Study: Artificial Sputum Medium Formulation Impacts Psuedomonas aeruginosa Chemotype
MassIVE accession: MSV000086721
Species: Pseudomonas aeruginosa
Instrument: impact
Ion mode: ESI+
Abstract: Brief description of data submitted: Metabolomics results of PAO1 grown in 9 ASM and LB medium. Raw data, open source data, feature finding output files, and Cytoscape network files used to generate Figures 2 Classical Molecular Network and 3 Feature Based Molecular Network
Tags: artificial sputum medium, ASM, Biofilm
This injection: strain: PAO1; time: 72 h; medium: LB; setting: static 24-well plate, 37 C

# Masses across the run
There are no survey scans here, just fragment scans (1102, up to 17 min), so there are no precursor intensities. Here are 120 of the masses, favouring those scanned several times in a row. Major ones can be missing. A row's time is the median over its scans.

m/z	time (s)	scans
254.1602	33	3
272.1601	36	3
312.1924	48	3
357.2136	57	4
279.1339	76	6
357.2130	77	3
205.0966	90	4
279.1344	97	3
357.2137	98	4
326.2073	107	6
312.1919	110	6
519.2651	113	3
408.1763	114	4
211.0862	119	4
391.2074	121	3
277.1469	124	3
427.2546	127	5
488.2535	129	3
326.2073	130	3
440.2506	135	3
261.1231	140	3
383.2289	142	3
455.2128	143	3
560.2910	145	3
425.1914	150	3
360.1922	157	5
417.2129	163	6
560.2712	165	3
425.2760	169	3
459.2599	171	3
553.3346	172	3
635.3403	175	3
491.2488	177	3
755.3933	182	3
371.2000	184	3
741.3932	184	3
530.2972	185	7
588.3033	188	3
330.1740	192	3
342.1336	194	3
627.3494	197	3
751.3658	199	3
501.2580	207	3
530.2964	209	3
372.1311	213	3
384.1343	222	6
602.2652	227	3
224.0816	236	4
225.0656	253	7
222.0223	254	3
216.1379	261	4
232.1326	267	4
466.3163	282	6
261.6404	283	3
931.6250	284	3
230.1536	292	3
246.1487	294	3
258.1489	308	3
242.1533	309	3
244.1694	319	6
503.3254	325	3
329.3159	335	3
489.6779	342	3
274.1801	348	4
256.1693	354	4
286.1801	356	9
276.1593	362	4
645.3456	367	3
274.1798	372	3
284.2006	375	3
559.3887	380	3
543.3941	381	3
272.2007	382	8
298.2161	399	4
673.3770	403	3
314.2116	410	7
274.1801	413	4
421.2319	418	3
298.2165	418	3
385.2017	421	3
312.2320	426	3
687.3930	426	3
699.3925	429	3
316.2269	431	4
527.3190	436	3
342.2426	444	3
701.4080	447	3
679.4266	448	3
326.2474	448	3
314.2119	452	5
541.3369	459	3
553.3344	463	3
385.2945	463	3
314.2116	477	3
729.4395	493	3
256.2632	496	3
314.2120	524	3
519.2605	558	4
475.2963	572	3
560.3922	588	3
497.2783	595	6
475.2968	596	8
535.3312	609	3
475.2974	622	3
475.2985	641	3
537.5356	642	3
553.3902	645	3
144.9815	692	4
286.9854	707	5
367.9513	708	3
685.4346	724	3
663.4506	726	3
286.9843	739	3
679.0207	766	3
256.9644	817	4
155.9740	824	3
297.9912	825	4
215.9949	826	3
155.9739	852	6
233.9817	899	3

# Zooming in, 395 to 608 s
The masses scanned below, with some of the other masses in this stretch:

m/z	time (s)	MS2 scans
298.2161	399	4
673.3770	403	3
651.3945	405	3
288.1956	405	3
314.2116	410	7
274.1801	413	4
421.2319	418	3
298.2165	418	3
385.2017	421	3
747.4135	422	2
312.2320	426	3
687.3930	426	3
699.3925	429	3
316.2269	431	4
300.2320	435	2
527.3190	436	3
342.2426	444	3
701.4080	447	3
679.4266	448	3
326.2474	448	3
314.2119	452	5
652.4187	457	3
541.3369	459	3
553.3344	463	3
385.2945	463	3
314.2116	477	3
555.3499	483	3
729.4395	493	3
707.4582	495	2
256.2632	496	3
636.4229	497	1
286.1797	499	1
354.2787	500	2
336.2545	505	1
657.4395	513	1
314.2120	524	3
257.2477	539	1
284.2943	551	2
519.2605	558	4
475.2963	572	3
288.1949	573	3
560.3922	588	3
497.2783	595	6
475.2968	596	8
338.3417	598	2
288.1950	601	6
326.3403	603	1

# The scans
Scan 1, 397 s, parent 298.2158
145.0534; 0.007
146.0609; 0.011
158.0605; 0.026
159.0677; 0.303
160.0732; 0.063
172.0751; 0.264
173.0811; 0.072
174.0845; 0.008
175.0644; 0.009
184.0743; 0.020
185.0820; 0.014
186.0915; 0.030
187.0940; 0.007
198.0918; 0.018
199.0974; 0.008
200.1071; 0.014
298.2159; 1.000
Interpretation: [M+H]+ of C20H27NO; a weak lead is CCCCCCCCC=CCc1cc(=O)c2ccccc2[nH]1 or something close to it. Estimated probability 0.53. Likely class: Quinolines and derivatives.
Annotated peaks: m/z 298.2159 precursor | m/z 200.1071 C13H14NO+ (loss of C7H14) | m/z 198.0918 C13H12NO+ | m/z 186.0915 C12H12NO+ | m/z 172.0751 C11H10NO+ | m/z 159.0677 C10H9NO+• | m/z 158.0605 C10H8NO+

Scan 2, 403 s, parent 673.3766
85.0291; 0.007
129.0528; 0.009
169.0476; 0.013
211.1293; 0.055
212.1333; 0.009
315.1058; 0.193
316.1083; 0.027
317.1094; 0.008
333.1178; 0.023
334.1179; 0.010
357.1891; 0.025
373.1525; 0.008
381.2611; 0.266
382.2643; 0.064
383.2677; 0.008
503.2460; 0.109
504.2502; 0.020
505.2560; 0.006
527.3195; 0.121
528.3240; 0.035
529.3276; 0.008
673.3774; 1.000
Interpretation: [M+Na]+ of C32H58O13; a weak lead is Rha-Rha-C10-C10, CCCCCCCC(CC(=O)O)OC(=O)CC(CCCCCCC)OC1OC(C)C(O)C(O)C1OC1OC(C)C(O)C(O)C1O or something close to it. Estimated probability 0.67. Likely class: Fatty Acyls.
Annotated peaks: m/z 673.3774 precursor | m/z 333.1178 C14H21O9+ | m/z 211.1293 C10H20NaO3+ | m/z 169.0476 C6H10NaO4+

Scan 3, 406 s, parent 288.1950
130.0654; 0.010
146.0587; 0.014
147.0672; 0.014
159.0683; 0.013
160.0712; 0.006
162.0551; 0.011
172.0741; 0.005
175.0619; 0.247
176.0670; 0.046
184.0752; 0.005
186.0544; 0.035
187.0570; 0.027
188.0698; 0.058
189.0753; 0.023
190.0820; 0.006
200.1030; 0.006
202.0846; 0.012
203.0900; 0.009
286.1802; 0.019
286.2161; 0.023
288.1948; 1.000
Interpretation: Composition C18H26NO2+; not identified further. A better scan would help confirm this. Estimated probability 0.95.
Annotated peaks: m/z 288.1948 precursor | m/z 188.0698 C11H10NO2+ | m/z 175.0619 C10H9NO2+• | m/z 162.0551 C9H8NO2+ | m/z 146.0587 C9H8NO+

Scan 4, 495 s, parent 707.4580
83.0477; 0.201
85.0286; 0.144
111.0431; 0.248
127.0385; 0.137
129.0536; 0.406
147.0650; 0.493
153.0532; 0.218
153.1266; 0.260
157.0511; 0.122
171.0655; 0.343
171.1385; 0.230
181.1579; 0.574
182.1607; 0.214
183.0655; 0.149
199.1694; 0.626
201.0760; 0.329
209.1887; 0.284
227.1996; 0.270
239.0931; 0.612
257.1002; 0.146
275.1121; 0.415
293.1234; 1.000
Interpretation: [M+H]+ of C36H66O13; a weak lead is CCCCCCCCCC(CC(=O)O)OC(=O)CC(CCCCCCCCC)OC1OC(C)C(O)C(O)C1OC1OC(C)C(O)C(O)C1O or something close to it. Estimated probability 0.51.
Possible structures for C36H66O13 [M+H]+ (probability): CCCCCCCCCC(CC(=O)O)OC(=O)CC(CCCCCCCCC)OC1OC(C)C(O)C(O)C1OC1OC(C)C(O)C(O)C1O 0.14 | other 0.86
Annotated peaks: m/z 293.1234 C12H21O8+ | m/z 275.1121 C12H19O7+ | m/z 257.1002 C12H17O6+ | m/z 227.1996 C14H27O2+ | m/z 209.1887 C14H25O+ | m/z 201.0760 C9H13O5+ | m/z 199.1694 C12H23O2+ | m/z 183.0655 C9H11O4+ | m/z 181.1579 C12H21O+ | m/z 171.1385 C10H19O2+ | m/z 171.0655 C8H11O4+ | m/z 153.1266 C10H17O+ | m/z 147.0650 C6H11O4+ | m/z 129.0536 C6H9O3+ | m/z 127.0385 C6H7O3+ | m/z 111.0431 C6H7O2+ | m/z 85.0286 C4H5O2+

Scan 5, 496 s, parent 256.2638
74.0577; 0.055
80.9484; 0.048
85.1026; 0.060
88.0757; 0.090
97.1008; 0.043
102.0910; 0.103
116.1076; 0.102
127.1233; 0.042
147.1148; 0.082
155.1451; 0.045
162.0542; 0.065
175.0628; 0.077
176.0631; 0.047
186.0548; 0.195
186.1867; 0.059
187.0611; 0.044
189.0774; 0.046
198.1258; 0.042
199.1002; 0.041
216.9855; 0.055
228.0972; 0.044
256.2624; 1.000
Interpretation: Best ion formula, uncertain: C16H34NO+.

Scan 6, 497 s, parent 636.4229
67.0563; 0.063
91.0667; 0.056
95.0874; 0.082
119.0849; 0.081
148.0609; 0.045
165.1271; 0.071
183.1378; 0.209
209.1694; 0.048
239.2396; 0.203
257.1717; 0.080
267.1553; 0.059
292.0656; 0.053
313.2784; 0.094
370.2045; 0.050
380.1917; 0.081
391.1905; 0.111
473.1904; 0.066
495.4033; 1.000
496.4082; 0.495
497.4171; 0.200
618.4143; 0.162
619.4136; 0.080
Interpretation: Probably PE 27:1;O, C32H62NO9P, as [M+H]+. Estimated probability 0.74.
Annotated peaks: m/z 618.4143 C32H61NO8P+ (loss of H2O) | m/z 497.4171 C30H57O5+ | m/z 495.4033 C30H55O5+ | m/z 183.1378 C11H19O2+ | m/z 165.1271 C11H17O+ | m/z 148.0609 C5H10NO4+ | m/z 119.0849 C9H11+

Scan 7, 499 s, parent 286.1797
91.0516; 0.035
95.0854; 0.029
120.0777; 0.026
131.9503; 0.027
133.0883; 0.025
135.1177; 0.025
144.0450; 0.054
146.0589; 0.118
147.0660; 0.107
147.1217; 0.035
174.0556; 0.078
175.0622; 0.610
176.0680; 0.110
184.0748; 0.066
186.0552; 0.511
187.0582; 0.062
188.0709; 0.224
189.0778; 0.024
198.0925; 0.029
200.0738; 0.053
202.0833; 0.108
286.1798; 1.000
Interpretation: Likely formula C18H23NO2 ([M+H]+, ion C18H24NO2+). A better scan would help confirm this. Estimated probability 0.75.
Possible structures for C18H23NO2 [M+H]+ (probability): 1-hydroxy-2-(non-1-en-1-yl)quinolin-4-one, CCCCCCCC=Cc1cc(=O)c2ccccc2n1O 0.11 | 3-(3-cyclohexylpropyl)-4-hydroxy-1H-quinolin-2-one, O=c1[nH]c2ccccc2c(O)c1CCCC1CCCCC1 0.04 | other 0.85
Annotated peaks: m/z 286.1798 precursor | m/z 188.0709 C11H10NO2+ (loss of C7H14) | m/z 186.0552 C11H8NO2+ | m/z 184.0748 C12H10NO+ | m/z 175.0622 C10H9NO2+• | m/z 146.0589 C9H8NO+ | m/z 144.0450 C9H6NO+ | m/z 95.0854 C7H11+

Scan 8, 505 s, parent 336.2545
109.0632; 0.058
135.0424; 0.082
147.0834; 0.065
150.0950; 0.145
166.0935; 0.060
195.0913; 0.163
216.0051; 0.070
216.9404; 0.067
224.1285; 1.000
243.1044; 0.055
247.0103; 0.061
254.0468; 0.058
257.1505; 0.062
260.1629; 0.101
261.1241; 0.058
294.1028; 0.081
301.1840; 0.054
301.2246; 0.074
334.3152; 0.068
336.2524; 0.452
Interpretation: Composition C20H34NO3+; not identified further. A better scan would help confirm this. Estimated probability 0.91.
Annotated peaks: m/z 336.2524 precursor | m/z 224.1285 C12H18NO3+

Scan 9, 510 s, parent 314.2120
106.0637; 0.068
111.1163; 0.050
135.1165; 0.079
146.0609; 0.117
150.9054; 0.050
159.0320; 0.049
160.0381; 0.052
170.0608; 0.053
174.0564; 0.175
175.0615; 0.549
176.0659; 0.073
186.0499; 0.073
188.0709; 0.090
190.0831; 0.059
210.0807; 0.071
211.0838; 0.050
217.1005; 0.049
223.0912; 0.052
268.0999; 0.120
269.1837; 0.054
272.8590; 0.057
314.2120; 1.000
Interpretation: Best ion formula, uncertain: C20H28NO2+.

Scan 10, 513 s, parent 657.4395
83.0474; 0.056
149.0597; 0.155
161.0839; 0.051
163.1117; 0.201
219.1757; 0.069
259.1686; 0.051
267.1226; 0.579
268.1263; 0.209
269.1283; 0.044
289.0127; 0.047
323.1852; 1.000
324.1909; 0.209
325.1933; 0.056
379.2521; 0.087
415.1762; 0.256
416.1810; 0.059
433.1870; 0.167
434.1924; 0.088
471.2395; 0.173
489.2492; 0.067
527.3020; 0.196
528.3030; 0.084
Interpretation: [M+H]+ of C39H60O8; best candidate, uncertain: CC(C)(C)c1cc(CCC(=O)OCC(CO)(CO)COC(=O)CCc2cc(C(C)(C)C)c(O)c(C(C)(C)C)c2)cc(C(C)(C)C)c1O. Estimated probability 0.63. Likely class: Benzene and substituted derivatives.
Possible structures for C39H60O8 [M+H]+ (probability): CC(C)(C)c1cc(CCC(=O)OCC(CO)(CO)COC(=O)CCc2cc(C(C)(C)C)c(O)c(C(C)(C)C)c2)cc(C(C)(C)C)c1O 0.63 | CC(C)(C)c1cc(CCC(=O)OCC(C)(COC(=O)CCc2cc(C(C)(C)C)c(O)c(C(C)(C)C)c2)C(O)O)cc(C(C)(C)C)c1O 0.07 | other 0.30
Annotated peaks: m/z 489.2492 C27H37O8+ | m/z 433.1870 C23H29O8+ | m/z 415.1762 C23H27O7+ | m/z 323.1852 C18H27O5+ | m/z 267.1226 C14H19O5+ | m/z 259.1686 C17H23O2+ | m/z 163.1117 C11H15O+ | m/z 149.0597 C9H9O2+

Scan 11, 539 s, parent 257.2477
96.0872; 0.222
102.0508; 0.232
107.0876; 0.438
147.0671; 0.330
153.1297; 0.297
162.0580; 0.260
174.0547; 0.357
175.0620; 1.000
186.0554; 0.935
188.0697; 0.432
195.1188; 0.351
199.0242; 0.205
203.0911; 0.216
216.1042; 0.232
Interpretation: Best ion formula, uncertain: C16H33O2+. A better scan would help confirm this. Some main peaks are unassigned, so the spectrum may be mixed.

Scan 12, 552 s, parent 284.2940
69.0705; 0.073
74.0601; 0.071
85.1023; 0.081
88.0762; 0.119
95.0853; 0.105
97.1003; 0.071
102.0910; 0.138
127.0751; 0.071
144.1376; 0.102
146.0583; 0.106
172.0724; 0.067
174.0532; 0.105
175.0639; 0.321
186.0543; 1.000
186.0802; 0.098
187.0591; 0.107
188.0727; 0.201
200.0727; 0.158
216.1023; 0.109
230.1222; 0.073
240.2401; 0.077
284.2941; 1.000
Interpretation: Best ion formula, uncertain: C18H38NO+. Some main peaks are unassigned, so the spectrum may be mixed.

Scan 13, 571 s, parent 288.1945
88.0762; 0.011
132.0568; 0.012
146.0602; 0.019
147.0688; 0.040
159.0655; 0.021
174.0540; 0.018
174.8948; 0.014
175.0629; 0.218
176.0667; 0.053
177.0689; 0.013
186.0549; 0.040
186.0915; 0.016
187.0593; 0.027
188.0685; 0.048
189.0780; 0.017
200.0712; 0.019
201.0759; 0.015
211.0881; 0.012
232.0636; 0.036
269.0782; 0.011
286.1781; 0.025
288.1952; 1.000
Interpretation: Composition C18H26NO2+; not identified further. A better scan would help confirm this.

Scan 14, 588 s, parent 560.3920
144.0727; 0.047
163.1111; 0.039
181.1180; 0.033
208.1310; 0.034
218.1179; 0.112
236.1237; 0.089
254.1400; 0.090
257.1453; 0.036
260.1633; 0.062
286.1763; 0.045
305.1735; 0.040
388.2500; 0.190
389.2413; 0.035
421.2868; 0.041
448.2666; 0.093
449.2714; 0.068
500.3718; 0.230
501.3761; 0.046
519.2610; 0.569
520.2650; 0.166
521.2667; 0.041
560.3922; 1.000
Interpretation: Best ion formula, uncertain: C31H55NNaO6+. A better scan would help confirm this.

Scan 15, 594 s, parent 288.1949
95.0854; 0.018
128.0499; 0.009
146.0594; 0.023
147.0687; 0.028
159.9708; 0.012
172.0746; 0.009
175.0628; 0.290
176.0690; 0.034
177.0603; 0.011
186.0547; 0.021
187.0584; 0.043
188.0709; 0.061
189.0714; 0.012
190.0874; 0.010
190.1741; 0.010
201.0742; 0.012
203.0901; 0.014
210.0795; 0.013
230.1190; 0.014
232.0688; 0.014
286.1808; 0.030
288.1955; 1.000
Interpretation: Composition C18H26NO2+; not identified further. A better scan would help confirm this. Estimated probability 0.94.
Annotated peaks: m/z 288.1955 precursor | m/z 188.0709 C11H10NO2+ | m/z 175.0628 C10H9NO2+• | m/z 146.0594 C9H8NO+ | m/z 95.0854 C7H11+

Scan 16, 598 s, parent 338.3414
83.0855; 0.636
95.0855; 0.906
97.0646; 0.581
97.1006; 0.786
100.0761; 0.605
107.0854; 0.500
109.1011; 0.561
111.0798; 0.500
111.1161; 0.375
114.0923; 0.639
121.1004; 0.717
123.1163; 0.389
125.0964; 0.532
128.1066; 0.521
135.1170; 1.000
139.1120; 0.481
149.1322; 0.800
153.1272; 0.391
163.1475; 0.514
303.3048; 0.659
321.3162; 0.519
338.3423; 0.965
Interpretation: Likely formula C22H43NO ([M+H]+, ion C22H44NO+). Estimated probability 0.96. Likely class: Fatty Acyls.
Annotated peaks: m/z 338.3423 precursor | m/z 303.3048 C22H39+ (loss of H2O + NH3) | m/z 163.1475 C12H19+ | m/z 153.1272 C10H17O+ | m/z 149.1322 C11H17+ | m/z 139.1120 C9H15O+ | m/z 135.1170 C10H15+ | m/z 128.1066 C7H14NO+ | m/z 125.0964 C8H13O+ | m/z 123.1163 C9H15+ | m/z 121.1004 C9H13+ | m/z 111.1161 C8H15+ | m/z 111.0798 C7H11O+ | m/z 109.1011 C8H13+ | m/z 107.0854 C8H11+ | m/z 100.0761 C5H10NO+ | m/z 97.1006 C7H13+ | m/z 97.0646 C6H9O+ | m/z 95.0855 C7H11+ | m/z 83.0855 C6H11+

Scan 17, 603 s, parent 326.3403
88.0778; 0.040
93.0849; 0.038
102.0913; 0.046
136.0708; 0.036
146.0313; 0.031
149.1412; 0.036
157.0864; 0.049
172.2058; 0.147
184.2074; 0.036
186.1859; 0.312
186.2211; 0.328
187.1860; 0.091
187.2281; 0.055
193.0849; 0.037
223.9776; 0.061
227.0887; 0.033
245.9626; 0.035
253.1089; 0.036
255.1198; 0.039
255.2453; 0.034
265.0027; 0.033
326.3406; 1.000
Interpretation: Best ion formula, uncertain: C21H44NO+.

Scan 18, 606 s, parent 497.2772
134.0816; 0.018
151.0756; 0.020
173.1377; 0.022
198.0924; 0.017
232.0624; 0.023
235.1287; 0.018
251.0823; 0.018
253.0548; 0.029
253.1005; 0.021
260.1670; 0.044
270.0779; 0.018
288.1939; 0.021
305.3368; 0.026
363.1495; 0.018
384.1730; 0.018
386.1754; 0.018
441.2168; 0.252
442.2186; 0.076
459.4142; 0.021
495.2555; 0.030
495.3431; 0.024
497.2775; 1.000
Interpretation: [M+H]+ of C24H40N4O5S; best candidate, uncertain: Cc1c(C)c(S(=O)(=O)NC(N)=NCCCC(N)C(=O)OC(C)(C)C)c(C)c2c1OC(C)(C)CC2. A better scan would help confirm this. Estimated probability 0.64.
Possible structures for C24H40N4O5S [M+H]+ (probability): Cc1c(C)c(S(=O)(=O)NC(N)=NCCCC(N)C(=O)OC(C)(C)C)c(C)c2c1OC(C)(C)CC2 0.64 | other 0.36
Annotated peaks: m/z 497.2775 precursor | m/z 441.2168 C20H33N4O5S+ (loss of C4H8) | m/z 386.1754 C17H28N3O5S+ | m/z 384.1730 C21H26N3O2S+ | m/z 270.0779 C12H16NO4S+ | m/z 260.1670 C13H26NO2S+ | m/z 235.1287 C9H19N2O5+ | m/z 151.0756 C9H11O2+ | m/z 134.0816 C5H12NO3+

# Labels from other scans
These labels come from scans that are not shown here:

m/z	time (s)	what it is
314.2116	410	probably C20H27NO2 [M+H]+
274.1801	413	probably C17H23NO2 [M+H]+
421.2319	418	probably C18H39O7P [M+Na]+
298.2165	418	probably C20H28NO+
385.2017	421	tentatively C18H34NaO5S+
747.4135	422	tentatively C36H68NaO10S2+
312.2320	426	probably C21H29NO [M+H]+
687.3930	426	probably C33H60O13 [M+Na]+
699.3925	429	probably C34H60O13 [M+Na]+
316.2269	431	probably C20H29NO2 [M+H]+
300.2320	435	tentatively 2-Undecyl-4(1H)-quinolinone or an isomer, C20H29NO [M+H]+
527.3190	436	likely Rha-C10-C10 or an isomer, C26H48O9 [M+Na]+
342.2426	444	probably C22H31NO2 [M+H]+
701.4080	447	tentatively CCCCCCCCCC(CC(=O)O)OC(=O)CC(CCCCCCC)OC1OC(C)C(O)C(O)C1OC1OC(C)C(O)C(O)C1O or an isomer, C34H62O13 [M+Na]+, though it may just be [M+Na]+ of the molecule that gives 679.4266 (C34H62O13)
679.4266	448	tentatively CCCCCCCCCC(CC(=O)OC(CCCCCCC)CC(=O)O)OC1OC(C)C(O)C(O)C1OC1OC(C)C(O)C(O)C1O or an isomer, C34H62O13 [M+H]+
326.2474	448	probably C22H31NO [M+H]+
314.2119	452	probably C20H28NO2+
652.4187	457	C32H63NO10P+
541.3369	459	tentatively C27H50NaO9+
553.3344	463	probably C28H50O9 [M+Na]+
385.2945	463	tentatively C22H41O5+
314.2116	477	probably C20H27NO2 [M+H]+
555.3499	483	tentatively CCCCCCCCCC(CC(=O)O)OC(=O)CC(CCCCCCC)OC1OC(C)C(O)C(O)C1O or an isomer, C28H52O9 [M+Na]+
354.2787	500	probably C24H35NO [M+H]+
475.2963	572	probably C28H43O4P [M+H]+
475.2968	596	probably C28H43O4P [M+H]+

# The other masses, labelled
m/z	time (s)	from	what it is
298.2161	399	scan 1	tentatively CCCCCCCCC=CCc1cc(=O)c2ccccc2[nH]1 or an isomer, C20H27NO [M+H]+
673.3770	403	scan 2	tentatively Rha-Rha-C10-C10 or an isomer, C32H58O13 [M+Na]+
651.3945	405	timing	probably [M+H]+ of the molecule that gives 673.3770 (tentatively Rha-Rha-C10-C10 or an isomer)
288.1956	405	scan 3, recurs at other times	probably C18H26NO2+ (perhaps background, or a peak's tail)
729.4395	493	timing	probably [M+Na]+ of the molecule that gives 707.4582 (C36H66O13)
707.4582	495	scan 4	tentatively CCCCCCCCCC(CC(=O)O)OC(=O)CC(CCCCCCCCC)OC1OC(C)C(O)C(O)C1OC1OC(C)C(O)C(O)C1O or an isomer, C36H66O13 [M+H]+
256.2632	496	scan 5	tentatively C16H34NO+
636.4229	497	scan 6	likely PE 27:1;O, C32H62NO9P [M+H]+
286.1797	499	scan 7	probably C18H23NO2 [M+H]+
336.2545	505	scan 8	probably C20H34NO3+
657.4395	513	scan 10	tentatively CC(C)(C)c1cc(CCC(=O)OCC(CO)(CO)COC(=O)CCc2cc(C(C)(C)C)c(O)c(C(C)(C)C)c2)cc(C(C)(C)C)c1O, C39H60O8 [M+H]+, usually a lab contaminant
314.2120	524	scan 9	tentatively C20H28NO2+
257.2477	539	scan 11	tentatively C16H33O2+ (the spectrum may be mixed)
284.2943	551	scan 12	tentatively C18H38NO+ (the spectrum may be mixed)
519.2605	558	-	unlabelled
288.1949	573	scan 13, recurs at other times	probably C18H26NO2+ (perhaps background, or a peak's tail)
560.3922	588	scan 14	tentatively C31H55NNaO6+
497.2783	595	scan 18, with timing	tentatively Cc1c(C)c(S(=O)(=O)NC(N)=NCCCC(N)C(=O)OC(C)(C)C)c(C)c2c1OC(C)(C)CC2, C24H40N4O5S [M+H]+, though it may just be [M+Na]+ of the molecule that gives 475.2968 (C28H43O4P)
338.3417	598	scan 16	probably C22H43NO [M+H]+
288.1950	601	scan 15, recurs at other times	probably C18H26NO2+ (perhaps background, or a peak's tail)
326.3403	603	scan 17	tentatively C21H44NO+

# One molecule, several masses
- At 403 s, 2 masses probably come from one molecule, tentatively Rha-Rha-C10-C10 or an isomer (C32H58O13): 673.3770 [M+Na]+ and 651.3945 [M+H]+.
- At 495 s, 2 masses probably come from one molecule, tentatively CCCCCCCCCC(CC(=O)O)OC(=O)CC(CCCCCCCCC)OC1OC(C)C(O)C(O)C1OC1OC(C)C(O)C(O)C1O or an isomer (C36H66O13): 707.4582 [M+H]+ and 729.4395 [M+Na]+.